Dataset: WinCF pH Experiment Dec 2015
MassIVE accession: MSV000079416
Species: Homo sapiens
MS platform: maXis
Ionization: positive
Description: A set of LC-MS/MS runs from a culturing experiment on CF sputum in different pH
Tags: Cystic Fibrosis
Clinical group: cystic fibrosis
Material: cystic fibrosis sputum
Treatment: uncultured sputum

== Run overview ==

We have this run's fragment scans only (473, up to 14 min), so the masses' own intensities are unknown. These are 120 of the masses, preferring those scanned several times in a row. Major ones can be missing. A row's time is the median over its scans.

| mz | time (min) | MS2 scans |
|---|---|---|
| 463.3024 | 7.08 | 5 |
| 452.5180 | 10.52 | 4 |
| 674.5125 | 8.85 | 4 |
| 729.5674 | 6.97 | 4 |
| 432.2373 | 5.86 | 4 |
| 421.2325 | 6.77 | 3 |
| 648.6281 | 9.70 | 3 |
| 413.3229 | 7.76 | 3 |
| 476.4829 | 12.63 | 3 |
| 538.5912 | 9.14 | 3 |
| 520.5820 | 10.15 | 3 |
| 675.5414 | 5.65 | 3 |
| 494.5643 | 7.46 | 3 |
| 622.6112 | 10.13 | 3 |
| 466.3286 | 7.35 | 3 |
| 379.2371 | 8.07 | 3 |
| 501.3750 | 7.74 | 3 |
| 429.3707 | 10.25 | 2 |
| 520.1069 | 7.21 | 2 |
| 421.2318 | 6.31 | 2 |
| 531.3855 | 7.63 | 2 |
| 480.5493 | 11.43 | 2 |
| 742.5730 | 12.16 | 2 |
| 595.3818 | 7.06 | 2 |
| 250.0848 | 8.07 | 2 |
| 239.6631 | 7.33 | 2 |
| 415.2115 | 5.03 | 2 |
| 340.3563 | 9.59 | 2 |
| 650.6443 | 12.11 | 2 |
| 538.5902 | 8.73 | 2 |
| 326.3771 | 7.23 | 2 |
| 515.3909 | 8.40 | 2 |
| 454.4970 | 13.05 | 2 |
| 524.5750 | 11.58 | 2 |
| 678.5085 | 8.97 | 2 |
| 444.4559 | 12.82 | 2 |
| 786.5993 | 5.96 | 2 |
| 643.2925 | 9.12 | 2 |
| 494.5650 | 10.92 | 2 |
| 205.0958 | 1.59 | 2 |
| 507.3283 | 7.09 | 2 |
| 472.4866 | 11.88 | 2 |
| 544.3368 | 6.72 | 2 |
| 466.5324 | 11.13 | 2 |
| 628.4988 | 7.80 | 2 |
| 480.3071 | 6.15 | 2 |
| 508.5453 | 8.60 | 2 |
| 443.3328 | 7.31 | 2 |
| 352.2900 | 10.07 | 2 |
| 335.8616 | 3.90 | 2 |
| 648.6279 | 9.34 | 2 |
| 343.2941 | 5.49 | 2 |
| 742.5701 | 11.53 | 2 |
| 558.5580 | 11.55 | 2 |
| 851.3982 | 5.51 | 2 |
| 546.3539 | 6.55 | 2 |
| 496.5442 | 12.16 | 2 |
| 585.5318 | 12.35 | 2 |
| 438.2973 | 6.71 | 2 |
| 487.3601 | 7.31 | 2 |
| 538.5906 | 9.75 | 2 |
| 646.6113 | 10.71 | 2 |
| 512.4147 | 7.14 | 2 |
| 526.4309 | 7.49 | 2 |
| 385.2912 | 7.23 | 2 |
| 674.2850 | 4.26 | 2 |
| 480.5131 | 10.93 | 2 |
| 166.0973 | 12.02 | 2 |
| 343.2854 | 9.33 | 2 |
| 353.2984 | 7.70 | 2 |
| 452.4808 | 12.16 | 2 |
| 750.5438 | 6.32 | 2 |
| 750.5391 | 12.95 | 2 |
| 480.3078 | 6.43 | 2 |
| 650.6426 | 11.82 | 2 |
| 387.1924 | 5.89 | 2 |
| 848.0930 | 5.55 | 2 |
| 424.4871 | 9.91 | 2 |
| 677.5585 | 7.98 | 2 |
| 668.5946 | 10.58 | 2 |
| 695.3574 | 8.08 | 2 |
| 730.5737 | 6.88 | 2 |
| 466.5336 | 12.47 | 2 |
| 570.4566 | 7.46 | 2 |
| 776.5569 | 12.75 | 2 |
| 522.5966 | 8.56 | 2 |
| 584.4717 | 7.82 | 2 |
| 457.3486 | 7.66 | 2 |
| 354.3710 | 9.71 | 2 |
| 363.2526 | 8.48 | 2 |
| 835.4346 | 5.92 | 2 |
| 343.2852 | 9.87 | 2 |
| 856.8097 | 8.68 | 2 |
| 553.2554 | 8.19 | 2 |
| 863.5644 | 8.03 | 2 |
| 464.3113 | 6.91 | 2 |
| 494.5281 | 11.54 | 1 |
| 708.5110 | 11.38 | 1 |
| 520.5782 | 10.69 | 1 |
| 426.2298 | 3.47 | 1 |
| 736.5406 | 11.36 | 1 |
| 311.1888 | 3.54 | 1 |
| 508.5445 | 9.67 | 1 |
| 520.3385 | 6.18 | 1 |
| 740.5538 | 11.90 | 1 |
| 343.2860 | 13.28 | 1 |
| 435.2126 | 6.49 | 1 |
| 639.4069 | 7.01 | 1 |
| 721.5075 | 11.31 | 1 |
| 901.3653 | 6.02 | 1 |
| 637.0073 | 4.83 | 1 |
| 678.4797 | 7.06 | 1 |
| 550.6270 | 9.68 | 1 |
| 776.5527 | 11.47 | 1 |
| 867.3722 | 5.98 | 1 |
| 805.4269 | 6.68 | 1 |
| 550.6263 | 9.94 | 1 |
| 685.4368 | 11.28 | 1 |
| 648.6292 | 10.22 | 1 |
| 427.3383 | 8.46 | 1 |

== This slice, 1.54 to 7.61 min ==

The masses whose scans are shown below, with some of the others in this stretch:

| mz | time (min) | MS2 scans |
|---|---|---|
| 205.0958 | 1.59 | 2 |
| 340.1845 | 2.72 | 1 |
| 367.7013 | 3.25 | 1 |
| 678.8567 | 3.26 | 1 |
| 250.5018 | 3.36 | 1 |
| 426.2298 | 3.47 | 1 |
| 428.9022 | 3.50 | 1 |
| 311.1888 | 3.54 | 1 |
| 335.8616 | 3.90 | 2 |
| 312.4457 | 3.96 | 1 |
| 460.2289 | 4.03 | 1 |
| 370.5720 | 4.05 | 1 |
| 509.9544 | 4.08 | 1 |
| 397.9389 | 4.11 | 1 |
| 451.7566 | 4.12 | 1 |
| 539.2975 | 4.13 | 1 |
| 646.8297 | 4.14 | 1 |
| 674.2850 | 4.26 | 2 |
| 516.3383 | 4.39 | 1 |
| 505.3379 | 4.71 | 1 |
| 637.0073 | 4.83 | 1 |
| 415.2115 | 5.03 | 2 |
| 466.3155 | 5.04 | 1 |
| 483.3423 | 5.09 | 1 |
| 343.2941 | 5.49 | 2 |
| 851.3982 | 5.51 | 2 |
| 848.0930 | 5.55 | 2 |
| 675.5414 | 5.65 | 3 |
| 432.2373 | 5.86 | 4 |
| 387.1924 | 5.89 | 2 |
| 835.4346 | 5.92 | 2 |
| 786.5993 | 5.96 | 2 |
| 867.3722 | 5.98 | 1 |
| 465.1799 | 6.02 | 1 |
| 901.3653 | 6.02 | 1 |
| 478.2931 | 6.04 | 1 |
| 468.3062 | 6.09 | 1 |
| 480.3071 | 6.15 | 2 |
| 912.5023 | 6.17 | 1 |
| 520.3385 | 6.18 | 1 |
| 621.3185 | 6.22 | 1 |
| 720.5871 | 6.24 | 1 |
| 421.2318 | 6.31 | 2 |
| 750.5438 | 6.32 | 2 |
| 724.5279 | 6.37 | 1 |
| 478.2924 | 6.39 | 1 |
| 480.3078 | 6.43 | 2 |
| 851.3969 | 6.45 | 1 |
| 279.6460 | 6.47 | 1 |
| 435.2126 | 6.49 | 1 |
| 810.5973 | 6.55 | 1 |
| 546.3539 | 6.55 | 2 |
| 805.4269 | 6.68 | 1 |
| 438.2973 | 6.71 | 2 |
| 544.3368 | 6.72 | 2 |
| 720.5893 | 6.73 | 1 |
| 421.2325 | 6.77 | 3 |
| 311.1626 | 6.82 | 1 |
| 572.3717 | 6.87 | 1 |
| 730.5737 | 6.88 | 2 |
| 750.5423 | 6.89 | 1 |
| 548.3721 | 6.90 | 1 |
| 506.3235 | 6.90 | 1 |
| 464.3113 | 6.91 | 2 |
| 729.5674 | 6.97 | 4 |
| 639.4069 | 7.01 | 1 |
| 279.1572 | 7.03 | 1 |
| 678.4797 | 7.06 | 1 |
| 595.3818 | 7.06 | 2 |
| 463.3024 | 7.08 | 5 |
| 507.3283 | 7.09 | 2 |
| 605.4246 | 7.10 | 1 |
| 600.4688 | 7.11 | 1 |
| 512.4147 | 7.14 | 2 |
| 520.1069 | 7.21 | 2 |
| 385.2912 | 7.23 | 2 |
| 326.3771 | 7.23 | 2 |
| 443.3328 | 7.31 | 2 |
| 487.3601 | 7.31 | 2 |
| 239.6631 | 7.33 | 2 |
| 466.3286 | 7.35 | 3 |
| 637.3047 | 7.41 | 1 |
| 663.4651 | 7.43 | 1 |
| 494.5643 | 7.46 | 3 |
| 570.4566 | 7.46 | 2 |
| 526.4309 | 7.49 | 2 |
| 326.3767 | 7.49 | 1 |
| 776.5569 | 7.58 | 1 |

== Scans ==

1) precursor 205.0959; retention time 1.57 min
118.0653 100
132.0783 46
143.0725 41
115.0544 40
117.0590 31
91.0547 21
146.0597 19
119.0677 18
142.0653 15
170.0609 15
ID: Likely formula C11H12N2O2 ([M+H]+, ion C11H13N2O2+).
Assigned peaks:
  91.0547 C7H7+ (C4H6N2O2 lost)
  115.0544 C9H7+ (C2H6N2O2 lost)
  118.0653 C8H8N+ (C3H5NO2 lost)
  142.0653 C10H8N+ (CH5NO2 lost)
  143.0725 C10H9N+•
  146.0597 C9H8NO+ (C2H5NO lost)

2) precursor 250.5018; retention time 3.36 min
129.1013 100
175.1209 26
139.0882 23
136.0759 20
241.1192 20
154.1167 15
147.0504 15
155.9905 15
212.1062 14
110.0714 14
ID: No confident formula. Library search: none.

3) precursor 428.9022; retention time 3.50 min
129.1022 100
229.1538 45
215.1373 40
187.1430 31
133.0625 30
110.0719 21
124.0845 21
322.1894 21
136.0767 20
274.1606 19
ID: Low-mass fragments fit 129.1022 C6H13N2O+. No confident formula. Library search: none.

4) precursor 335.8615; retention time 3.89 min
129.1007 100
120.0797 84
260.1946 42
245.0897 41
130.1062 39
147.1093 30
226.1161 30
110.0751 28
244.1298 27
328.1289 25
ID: Low-mass fragments fit 120.0797 C8H10N+. No confident formula. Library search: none.

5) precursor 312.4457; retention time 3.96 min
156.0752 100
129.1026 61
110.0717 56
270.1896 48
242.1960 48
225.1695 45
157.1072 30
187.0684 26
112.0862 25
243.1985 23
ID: No confident formula. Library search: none.

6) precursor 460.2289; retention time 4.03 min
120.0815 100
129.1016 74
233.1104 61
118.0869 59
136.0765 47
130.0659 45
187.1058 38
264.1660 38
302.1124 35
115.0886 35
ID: Low-mass fragments fit 120.0815 C8H10N+, 118.0869 C5H12NO2+. No confident formula. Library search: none.

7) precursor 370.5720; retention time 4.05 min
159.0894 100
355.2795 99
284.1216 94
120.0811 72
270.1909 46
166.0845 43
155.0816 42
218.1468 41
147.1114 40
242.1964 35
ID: Low-mass fragments fit 147.1114 C6H15N2O2+, 120.0811 C8H10N+. No confident formula. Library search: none.

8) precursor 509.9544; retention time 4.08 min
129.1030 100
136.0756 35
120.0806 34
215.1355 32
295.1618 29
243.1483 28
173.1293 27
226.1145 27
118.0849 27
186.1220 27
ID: Low-mass fragments fit 120.0806 C8H10N+, 118.0849 C5H12NO2+. No confident formula. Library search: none.

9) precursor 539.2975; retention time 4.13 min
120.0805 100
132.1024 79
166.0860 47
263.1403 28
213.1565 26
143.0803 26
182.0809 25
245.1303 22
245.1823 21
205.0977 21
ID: Low-mass fragments fit 132.1024 C6H14NO2+, 120.0805 C8H10N+. No confident formula. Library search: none.

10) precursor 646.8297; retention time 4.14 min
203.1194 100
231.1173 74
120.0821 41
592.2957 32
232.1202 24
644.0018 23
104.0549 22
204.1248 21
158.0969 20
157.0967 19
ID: Low-mass fragments fit 158.0969 C11H12N+. No confident formula. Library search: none.

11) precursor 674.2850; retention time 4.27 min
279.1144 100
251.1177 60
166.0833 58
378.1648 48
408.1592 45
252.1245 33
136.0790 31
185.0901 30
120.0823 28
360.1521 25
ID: No confident formula. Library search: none.

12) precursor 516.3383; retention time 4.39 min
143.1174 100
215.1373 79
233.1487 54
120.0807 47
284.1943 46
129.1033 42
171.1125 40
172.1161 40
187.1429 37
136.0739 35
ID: Low-mass fragments fit 120.0807 C8H10N+. No confident formula. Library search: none.

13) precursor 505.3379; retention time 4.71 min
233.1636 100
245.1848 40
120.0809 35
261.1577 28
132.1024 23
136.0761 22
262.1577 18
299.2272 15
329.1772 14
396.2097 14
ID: Low-mass fragments fit 136.0761 C8H10NO+, 132.1024 C6H14NO2+, 120.0809 C8H10N+. No confident formula. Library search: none.

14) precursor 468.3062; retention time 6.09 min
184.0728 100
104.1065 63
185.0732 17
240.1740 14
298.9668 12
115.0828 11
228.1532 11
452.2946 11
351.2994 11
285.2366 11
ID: lysophosphatidylcholine; LPC 14:0; C22H46NO7P; [M+H]+.
Assigned peaks:
  104.1065 C5H14NO+
  240.1740 C17H22N+
  351.2994 C19H44O3P+ (C3H3NO4 lost)

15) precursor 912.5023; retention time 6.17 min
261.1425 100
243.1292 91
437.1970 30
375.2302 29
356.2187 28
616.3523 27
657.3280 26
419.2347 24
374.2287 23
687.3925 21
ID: Best ion formula, uncertain: C48H75NNaO14+.
Assigned peaks:
  616.3523 C27H54NO14+
  657.3280 C36H49O11+
Ranked candidates for C48H75NO14 [M+Na]+:
  CCOC(=O)C(C)=CCC1C=C(C)CC(C)CC(OC)C2OC(O)(C(=O)C(=O)N3CCCCC3C(=O)OC(C(C)=CC3CCC(O)C(OC)C3)C(C)C(O)CC1=O)C(C)CC2OC: 14%
  COC1CC(C=C(C)C2OC(=O)C3CCCCN3C(=O)C(=O)C3(O)OC(C(OC)CC(C)CC(C)=CC(CC=CCCCC(=O)O)C(=O)CC(O)C2C)C(OC)CC3C)CCC1O: 12%
  COC1CC(C=C(C)C2OC(=O)C3CCCCN3C(=O)C(=O)C3(O)OC(C(OC)CC(C)CC(C)=CC(CC=CC(=O)OC(C)C)C(=O)CC(O)C2C)C(OC)CC3C)CCC1O: 7%
  other: 67%

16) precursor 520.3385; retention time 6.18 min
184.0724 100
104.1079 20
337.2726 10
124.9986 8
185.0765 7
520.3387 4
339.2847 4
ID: [M+H]+ of LPC 18:2, C26H50NO7P (rule-based lipid annotation). Double-bond position and branching are not determined.
Assigned peaks:
  124.9986 C2H6O4P+
  337.2726 C21H37O3+ (C5H14NO4P lost)

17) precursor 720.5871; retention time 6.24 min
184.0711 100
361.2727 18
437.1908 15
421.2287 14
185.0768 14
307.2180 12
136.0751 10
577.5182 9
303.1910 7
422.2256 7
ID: Level 3: PC O-32:0 | C40H82NO7P | [M+H]+. Only the total of carbons and double bonds is known.
Assigned peaks:
  136.0751 C8H10NO+
  361.2727 C23H37O3+
  577.5182 C37H69O4+

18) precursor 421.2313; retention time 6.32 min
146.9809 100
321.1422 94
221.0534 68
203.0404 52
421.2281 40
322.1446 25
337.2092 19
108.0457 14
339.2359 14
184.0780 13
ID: Tentatively Tri(butoxyethyl)phosphate, CCCCOCCOP(=O)(OCCOCCCC)OCCOCCCC (C18H39O7P, [M+Na]+). Likely class: Organic phosphoric acids and derivatives.
Assigned peaks:
  146.9809 C2H5NaO4P+
  221.0534 C6H15NaO5P+
  321.1422 C12H27NaO6P+ (C6H12O lost)
  421.2281 C18H39NaO7P+ precursor
Ranked candidates for C18H39O7P [M+Na]+:
  Tri(butoxyethyl)phosphate, CCCCOCCOP(=O)(OCCOCCCC)OCCOCCCC: 66%
  other: 34%

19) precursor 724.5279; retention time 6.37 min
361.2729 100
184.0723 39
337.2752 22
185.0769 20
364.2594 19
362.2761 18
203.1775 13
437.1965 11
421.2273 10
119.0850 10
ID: Low-mass fragments fit 119.0850 C9H11+. No confident formula. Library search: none.

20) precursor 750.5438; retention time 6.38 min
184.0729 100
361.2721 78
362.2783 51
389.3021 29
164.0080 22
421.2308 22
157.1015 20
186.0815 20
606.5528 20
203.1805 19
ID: Low-mass fragments fit 157.1015 C12H13+. No confident formula. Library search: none.

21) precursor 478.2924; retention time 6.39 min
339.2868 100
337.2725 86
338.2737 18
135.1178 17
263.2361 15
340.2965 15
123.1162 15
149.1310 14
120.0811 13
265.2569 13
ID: lysophosphatidylethanolamine; LPE 18:2; C23H44NO7P; [M+H]+.
Assigned peaks:
  120.0811 C8H10N+
  123.1162 C9H15+
  149.1310 C11H17+
  263.2361 C18H31O+
  337.2725 C21H37O3+ (C2H8NO4P lost)
  339.2868 C21H39O3+ (C2H6NO4P lost)

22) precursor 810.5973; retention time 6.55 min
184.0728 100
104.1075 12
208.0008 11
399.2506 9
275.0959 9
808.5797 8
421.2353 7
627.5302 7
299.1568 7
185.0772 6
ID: [M+H]+ of PC 38:4, C46H84NO8P (rule-based lipid annotation).
Assigned peaks:
  104.1075 C5H14NO+
  627.5302 C41H71O4+ (C5H14NO4P lost)

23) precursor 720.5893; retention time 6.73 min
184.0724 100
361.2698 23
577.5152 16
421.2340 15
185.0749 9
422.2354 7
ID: Probably PC O-32:0, C40H82NO7P, as [M+H]+.
Assigned peaks:
  361.2698 C23H37O3+
  577.5152 C37H69O4+

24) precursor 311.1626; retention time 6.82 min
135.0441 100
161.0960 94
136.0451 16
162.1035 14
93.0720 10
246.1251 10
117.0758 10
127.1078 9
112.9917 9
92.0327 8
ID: Likely Avobenzone, COc1ccc(C(=O)CC(=O)c2ccc(C(C)(C)C)cc2)cc1 or a close isomer (C20H22O3, [M+H]+). Likely class: Linear 1,3-diarylpropanoids.
Assigned peaks:
  135.0441 C8H7O2+ (C12H16O lost)
  161.0960 C11H13O+ (C9H10O2 lost)
  162.1035 C11H14O+•
Ranked candidates for C20H22O3 [M+H]+:
  Avobenzone, COc1ccc(C(=O)CC(=O)c2ccc(C(C)(C)C)cc2)cc1: 34%
  1-(4-tert-butylphenyl)-3-(3-methoxyphenyl)propane-1,3-dione, COc1cccc(C(=O)CC(=O)c2ccc(C(C)(C)C)cc2)c1: 4%
  other: 62%

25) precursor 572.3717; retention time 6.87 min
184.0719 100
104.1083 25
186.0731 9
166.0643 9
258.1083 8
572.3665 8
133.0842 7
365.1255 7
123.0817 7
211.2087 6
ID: Best ion formula, uncertain: C30H55NO7P+. This scan alone may not settle the call.
Assigned peaks:
  166.0643 C12H8N+
  258.1083 C8H21NO6P+
  572.3665 C30H55NO7P+ precursor

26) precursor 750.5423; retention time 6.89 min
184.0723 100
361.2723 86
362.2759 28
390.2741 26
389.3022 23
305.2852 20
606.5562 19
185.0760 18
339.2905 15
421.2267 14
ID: Ion formula C43H77NO7P+; adduct and structure open.
Assigned peaks:
  361.2723 C23H37O3+
  389.3022 C25H41O3+
  390.2741 C20H41NO4P+
  606.5562 C42H72NO+ (CH5O6P lost)

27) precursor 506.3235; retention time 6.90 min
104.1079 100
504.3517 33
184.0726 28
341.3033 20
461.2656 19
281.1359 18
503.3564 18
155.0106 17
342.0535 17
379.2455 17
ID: Neutral losses: C2H7N to 461.2656. No confident formula. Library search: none.

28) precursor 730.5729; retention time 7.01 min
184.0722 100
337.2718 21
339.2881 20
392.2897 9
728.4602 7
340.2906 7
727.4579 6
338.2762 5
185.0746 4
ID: Ion formula C41H81NO7P+; adduct and structure open. Likely class: Glycerophospholipids.
Assigned peaks:
  337.2718 C21H37O3+
  339.2881 C21H39O3+
  392.2897 C20H43NO4P+

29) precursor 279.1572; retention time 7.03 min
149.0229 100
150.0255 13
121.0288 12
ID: Likely formula C16H22O4 ([M+H]+, ion C16H23O4+). Likely class: Benzene and substituted derivatives. This scan alone may not settle the call.
Assigned peaks:
  121.0288 C7H5O2+ (C9H18O2 lost)
  149.0229 C8H5O3+ (C8H18O lost)
Ranked candidates for C16H22O4 [M+H]+:
  Butyl isobutyl phthalate, CCCCOC(=O)c1ccccc1C(=O)OCC(C)C: 6%
  Octyl hydrogen phthalate, CCCCCCCCOC(=O)c1ccccc1C(=O)O: 5%
  Dibutyl phthalate, CCCCOC(=O)c1ccccc1C(=O)OCCCC: 4%
  other: 85%

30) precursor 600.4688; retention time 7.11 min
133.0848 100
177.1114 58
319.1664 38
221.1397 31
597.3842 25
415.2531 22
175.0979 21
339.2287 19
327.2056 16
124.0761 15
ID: Best ion formula, uncertain: C30H66NO10+.

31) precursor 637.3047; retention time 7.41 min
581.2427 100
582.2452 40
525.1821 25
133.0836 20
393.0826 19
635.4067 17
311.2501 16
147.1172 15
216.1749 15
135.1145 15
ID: Neutral losses: C4H8 to 581.2427. Low-mass fragments fit 147.1172 C11H15+. No confident formula. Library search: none.

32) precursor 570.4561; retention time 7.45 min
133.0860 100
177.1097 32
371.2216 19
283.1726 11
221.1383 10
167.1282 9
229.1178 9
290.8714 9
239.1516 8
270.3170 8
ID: Best ion formula, uncertain: C29H64NO9+.
Assigned peaks:
  133.0860 C6H13O3+
  221.1383 C10H21O5+
  283.1726 C12H27O7+
Ranked candidates for C29H60O9 [M+NH4]+:
  CCCCCCCCCCCCCOCCOCCOCCOCCOCCOCCOCCOCCO: 18%
  CC(C)CCCCCCCCCCOCCOCCOCCOCCOCCOCCOCCOCCO: 6%
  other: 76%

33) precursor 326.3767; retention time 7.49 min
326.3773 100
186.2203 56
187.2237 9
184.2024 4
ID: Tentatively Didecyl-dimethylammonium, CCCCCCCCCC[N+](C)(C)CCCCCCCCCC or a related isomer (C22H48N, [M]+). Likely class: Organonitrogen compounds.
Assigned peaks:
  186.2203 C12H28N+ (C10H20 lost)
  326.3773 C22H48N+ precursor

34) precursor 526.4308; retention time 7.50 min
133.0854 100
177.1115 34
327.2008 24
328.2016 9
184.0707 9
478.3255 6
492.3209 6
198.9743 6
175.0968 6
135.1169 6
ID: Likely formula C27H56O8 ([M+NH4]+, ion C27H60NO8+). Likely class: Organooxygen compounds. This scan alone may not settle the call.
Assigned peaks:
  135.1169 C10H15+
  175.0968 C8H15O4+
  327.2008 C14H31O8+ (C13H29N lost)
Ranked candidates for C27H56O8 [M+NH4]+:
  CCCCCCCCCCCCCOCCOCCOCCOCCOCCOCCOCCO: 14%
  CCCCCCCCCCCC(C)OCCOCCOCCOCCOCCOCCOCCO (in silico): 8%
  other: 78%

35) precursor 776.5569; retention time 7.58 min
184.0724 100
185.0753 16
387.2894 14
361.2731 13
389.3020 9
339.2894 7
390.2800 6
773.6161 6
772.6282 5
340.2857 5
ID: Best ion formula, uncertain: C45H79NO7P+. Likely class: Glycerophospholipids.
Assigned peaks:
  339.2894 C21H39O3+
  340.2857 C20H38NO3+
  361.2731 C23H37O3+
  387.2894 C25H39O3+
  389.3020 C25H41O3+
  390.2800 C27H36NO+

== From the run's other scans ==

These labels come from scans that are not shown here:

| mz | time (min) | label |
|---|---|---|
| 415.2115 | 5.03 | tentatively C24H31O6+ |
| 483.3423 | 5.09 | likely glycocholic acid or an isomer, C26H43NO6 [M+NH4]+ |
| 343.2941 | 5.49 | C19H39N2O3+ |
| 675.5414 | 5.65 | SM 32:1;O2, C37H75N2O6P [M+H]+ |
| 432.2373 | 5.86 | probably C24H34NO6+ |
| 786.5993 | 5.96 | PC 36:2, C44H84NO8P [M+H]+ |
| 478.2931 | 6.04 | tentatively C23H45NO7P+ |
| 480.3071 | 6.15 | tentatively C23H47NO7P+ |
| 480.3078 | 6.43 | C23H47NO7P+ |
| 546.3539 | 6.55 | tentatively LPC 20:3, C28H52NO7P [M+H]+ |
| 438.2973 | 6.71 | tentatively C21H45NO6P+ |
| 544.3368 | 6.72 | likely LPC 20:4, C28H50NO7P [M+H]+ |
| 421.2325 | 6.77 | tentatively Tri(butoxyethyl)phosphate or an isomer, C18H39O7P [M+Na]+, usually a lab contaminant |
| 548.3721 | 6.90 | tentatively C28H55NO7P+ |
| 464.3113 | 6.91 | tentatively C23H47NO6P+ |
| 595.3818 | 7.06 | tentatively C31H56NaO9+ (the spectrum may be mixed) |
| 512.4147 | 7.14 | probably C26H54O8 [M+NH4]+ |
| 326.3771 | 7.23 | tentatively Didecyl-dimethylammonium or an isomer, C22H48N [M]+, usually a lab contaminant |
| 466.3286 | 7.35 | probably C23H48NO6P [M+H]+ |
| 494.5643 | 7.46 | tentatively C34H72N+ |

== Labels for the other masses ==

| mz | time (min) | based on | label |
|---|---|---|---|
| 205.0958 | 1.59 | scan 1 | probably C11H12N2O2 [M+H]+ |
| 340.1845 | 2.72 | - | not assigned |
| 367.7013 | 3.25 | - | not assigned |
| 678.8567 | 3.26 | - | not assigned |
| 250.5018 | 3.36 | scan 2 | not assigned |
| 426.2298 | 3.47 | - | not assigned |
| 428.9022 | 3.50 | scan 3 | not assigned |
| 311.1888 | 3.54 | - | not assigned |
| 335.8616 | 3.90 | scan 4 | not assigned |
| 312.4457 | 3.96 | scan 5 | not assigned |
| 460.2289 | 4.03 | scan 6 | not assigned |
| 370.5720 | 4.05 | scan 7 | not assigned |
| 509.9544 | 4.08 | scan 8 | not assigned |
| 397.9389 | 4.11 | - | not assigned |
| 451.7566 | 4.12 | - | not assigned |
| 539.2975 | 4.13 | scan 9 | not assigned |
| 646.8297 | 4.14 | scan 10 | not assigned |
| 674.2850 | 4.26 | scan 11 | not assigned |
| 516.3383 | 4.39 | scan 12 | not assigned |
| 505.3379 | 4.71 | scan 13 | not assigned |
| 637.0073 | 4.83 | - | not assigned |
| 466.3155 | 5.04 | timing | probably [M+H]+ of the molecule that gives 483.3423 (likely glycocholic acid or an isomer) |
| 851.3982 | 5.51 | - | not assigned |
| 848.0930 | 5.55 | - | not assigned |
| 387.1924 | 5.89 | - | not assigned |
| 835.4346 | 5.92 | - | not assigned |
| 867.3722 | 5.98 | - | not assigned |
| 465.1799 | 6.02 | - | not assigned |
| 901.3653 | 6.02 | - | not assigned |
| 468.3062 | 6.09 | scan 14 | LPC 14:0, C22H46NO7P [M+H]+ |
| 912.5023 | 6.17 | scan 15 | tentatively C48H75NNaO14+ |
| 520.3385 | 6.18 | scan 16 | LPC 18:2, C26H50NO7P [M+H]+ |
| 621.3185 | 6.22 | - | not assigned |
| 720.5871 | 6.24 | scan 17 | PC O-32:0, C40H82NO7P [M+H]+ |
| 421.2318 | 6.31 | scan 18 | tentatively Tri(butoxyethyl)phosphate, C18H39O7P [M+Na]+, usually a lab contaminant |
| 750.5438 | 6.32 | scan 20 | not assigned |
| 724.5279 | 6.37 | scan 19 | not assigned |
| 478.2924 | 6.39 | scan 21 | LPE 18:2, C23H44NO7P [M+H]+ |
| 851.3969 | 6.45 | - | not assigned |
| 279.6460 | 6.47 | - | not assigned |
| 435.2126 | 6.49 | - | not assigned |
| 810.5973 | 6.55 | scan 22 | PC 38:4, C46H84NO8P [M+H]+ |
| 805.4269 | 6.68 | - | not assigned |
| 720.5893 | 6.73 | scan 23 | likely PC O-32:0, C40H82NO7P [M+H]+ |
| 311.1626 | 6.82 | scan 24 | likely Avobenzone or an isomer, C20H22O3 [M+H]+ |
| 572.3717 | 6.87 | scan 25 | tentatively C30H55NO7P+ |
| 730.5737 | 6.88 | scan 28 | C41H81NO7P+ |
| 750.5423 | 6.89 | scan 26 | C43H77NO7P+ |
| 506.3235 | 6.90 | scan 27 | not assigned |
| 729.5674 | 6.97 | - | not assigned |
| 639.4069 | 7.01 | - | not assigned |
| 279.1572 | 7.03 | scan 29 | probably C16H22O4 [M+H]+ |
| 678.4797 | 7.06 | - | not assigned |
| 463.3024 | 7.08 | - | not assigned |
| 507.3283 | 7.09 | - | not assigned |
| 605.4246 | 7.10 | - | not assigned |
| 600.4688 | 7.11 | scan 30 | tentatively C30H66NO10+ |
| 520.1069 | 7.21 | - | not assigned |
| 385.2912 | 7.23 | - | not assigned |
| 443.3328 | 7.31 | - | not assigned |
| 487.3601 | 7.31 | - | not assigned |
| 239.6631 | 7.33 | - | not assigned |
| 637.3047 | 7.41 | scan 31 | not assigned |
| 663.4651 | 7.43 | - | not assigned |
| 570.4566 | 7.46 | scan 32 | tentatively C29H64NO9+ |
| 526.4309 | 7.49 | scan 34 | probably C27H56O8 [M+NH4]+ |
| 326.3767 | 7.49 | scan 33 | tentatively Didecyl-dimethylammonium or an isomer, C22H48N [M]+, usually a lab contaminant |
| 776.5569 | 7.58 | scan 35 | tentatively C45H79NO7P+ |

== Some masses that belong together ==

- At 5.09 min, 2 masses probably come from one molecule, likely glycocholic acid or an isomer (C26H43NO6): 483.3423 [M+NH4]+ and 466.3155 [M+H]+.